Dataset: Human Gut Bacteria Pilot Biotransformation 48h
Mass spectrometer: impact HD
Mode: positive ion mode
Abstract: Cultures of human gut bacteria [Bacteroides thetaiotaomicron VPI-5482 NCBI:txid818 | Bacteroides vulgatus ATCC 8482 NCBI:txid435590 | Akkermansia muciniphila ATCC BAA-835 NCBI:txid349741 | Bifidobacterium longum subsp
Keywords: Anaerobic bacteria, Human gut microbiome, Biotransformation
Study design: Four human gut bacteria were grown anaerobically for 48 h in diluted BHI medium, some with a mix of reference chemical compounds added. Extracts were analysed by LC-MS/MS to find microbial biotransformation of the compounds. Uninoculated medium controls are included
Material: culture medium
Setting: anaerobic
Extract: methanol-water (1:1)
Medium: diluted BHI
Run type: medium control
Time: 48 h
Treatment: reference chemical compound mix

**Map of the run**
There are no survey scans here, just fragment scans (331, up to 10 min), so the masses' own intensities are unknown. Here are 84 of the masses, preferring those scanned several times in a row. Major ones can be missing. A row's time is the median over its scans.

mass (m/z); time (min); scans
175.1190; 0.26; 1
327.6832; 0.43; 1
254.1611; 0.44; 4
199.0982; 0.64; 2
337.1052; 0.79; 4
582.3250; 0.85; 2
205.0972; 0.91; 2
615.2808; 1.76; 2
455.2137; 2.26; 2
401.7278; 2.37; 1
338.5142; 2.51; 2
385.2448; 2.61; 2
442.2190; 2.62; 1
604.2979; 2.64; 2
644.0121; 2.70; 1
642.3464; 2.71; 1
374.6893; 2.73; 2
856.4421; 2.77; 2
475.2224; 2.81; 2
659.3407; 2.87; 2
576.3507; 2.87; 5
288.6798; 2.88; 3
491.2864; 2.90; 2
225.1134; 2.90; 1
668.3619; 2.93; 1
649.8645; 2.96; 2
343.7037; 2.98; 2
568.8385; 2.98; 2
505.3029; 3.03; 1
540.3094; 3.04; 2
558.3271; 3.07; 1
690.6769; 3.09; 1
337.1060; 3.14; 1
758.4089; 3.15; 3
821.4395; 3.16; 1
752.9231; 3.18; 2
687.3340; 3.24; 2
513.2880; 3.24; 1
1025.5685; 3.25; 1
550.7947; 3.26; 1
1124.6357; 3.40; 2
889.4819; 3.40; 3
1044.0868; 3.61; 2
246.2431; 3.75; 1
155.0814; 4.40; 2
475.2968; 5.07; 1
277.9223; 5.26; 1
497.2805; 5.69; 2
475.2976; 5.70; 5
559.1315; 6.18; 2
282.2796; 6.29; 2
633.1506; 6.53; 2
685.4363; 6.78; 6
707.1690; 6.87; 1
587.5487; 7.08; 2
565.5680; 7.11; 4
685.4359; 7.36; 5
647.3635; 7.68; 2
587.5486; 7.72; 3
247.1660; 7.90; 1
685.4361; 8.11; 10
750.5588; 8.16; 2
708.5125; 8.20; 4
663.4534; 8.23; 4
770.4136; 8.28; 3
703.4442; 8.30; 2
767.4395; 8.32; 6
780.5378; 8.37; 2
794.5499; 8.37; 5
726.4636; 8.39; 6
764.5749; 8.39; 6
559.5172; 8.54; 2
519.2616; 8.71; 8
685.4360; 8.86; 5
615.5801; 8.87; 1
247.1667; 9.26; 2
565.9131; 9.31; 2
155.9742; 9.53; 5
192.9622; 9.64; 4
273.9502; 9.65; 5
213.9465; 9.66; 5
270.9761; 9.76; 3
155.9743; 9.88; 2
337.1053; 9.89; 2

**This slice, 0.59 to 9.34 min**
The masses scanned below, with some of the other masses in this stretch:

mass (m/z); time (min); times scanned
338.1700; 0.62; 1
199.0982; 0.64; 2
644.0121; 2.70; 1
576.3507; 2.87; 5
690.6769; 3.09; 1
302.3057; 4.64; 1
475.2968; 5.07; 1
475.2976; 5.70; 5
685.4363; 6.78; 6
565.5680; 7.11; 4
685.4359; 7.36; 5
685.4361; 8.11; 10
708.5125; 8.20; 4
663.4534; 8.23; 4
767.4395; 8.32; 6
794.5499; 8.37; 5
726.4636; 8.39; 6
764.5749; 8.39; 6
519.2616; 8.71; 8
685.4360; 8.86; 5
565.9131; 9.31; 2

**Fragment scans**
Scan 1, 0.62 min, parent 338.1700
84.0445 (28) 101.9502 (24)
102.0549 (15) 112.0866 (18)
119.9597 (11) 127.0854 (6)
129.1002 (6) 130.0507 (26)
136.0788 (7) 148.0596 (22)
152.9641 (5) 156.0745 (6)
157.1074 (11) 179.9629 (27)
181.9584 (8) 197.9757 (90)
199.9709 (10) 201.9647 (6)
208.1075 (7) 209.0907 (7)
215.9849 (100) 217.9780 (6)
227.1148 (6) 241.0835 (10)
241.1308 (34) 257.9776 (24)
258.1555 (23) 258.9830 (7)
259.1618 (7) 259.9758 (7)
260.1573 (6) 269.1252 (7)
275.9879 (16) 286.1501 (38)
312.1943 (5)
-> Fragments with one fitting formula: 130.0507 C5H8NO3+, 102.0549 C4H8NO2+, 84.0445 C4H6NO+. No confident formula. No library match.

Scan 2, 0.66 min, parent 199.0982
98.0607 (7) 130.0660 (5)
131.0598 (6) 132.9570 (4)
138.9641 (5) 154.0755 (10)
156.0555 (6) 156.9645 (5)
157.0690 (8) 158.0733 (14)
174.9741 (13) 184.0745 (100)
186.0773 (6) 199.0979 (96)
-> Fragments with one fitting formula: 130.0660 C9H8N+. Candidate ion formulas, none certain: C11H11N4+, score 0.36. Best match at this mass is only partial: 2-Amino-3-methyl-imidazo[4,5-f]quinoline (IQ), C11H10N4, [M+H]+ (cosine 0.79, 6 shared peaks).

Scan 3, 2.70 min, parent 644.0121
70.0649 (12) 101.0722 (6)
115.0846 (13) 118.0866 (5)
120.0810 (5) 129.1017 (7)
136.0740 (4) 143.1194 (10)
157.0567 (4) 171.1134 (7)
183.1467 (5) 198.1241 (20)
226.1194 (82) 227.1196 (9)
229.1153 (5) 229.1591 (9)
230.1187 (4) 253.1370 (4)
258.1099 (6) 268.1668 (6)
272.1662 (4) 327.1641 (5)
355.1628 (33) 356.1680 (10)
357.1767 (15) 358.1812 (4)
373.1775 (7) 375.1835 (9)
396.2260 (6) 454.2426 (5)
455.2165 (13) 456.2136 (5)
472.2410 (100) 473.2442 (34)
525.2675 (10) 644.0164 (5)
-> Fragments with one fitting formula: 143.1194 C7H15N2O+, 120.0810 C8H10N+, 101.0722 C4H9N2O+, 70.0649 C4H8N+. No confident formula. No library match.

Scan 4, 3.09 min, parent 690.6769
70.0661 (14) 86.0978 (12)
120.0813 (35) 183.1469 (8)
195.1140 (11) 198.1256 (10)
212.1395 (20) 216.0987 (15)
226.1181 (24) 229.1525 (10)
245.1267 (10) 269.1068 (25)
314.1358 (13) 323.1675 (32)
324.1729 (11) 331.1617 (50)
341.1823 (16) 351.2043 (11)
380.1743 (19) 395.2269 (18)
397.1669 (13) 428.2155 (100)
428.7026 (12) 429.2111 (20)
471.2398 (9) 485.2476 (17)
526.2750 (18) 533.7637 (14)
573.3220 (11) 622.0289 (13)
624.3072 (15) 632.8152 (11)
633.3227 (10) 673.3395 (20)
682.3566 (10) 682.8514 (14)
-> Fragments with one fitting formula: 120.0813 C8H10N+, 86.0978 C5H12N+, 70.0661 C4H8N+. No confident formula. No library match.

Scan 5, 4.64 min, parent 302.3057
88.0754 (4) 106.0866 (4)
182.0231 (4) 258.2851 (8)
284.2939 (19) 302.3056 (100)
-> Mass differences fit H2O to 284.2939. C18H40NO2+; most likely C18H39NO2 as [M+H]+. No structure assigned. Estimated probability 0.90.
Chance of each structure for C18H39NO2 [M+H]+:
- 38% 2,2'-(Tetradecylimino)diethanol, CCCCCCCCCCCCCCN(CCO)CCO
- 62% not listed

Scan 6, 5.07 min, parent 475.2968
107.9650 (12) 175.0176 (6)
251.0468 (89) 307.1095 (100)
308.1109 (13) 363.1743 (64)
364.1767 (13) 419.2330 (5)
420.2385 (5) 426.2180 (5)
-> C28H44O4P+; most likely C28H43O4P as [M+H]+. No structure assigned. Estimated probability 0.89. Class: Organic phosphoric acids and derivatives.

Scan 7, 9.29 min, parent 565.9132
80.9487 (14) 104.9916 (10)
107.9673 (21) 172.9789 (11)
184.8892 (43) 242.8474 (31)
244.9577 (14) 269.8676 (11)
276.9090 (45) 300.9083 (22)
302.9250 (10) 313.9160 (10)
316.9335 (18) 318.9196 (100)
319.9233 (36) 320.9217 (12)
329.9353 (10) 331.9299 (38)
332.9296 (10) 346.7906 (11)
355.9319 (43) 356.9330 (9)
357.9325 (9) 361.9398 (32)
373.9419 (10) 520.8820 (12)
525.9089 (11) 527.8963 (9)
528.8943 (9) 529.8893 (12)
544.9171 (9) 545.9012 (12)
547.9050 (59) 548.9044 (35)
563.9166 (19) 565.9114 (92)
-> Likely inorganic or metal-containing ion. Estimated probability 0.80.

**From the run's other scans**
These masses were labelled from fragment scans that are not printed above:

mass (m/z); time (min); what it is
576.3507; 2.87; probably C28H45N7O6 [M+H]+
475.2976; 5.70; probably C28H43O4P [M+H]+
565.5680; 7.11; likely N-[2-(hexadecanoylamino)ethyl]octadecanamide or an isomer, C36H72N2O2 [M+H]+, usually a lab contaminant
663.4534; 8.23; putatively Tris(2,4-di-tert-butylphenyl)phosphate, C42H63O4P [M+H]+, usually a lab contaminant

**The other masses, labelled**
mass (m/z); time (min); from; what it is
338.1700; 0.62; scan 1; unassigned
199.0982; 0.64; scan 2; unassigned
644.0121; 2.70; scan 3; unassigned
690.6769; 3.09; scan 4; unassigned
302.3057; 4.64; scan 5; probably C18H39NO2 [M+H]+
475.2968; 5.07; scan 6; probably C28H43O4P [M+H]+
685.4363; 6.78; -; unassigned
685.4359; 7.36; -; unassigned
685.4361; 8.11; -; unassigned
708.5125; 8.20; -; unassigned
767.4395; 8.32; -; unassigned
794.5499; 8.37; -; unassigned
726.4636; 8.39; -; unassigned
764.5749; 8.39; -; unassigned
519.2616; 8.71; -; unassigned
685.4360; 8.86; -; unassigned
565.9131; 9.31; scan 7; probably an inorganic or metal-containing ion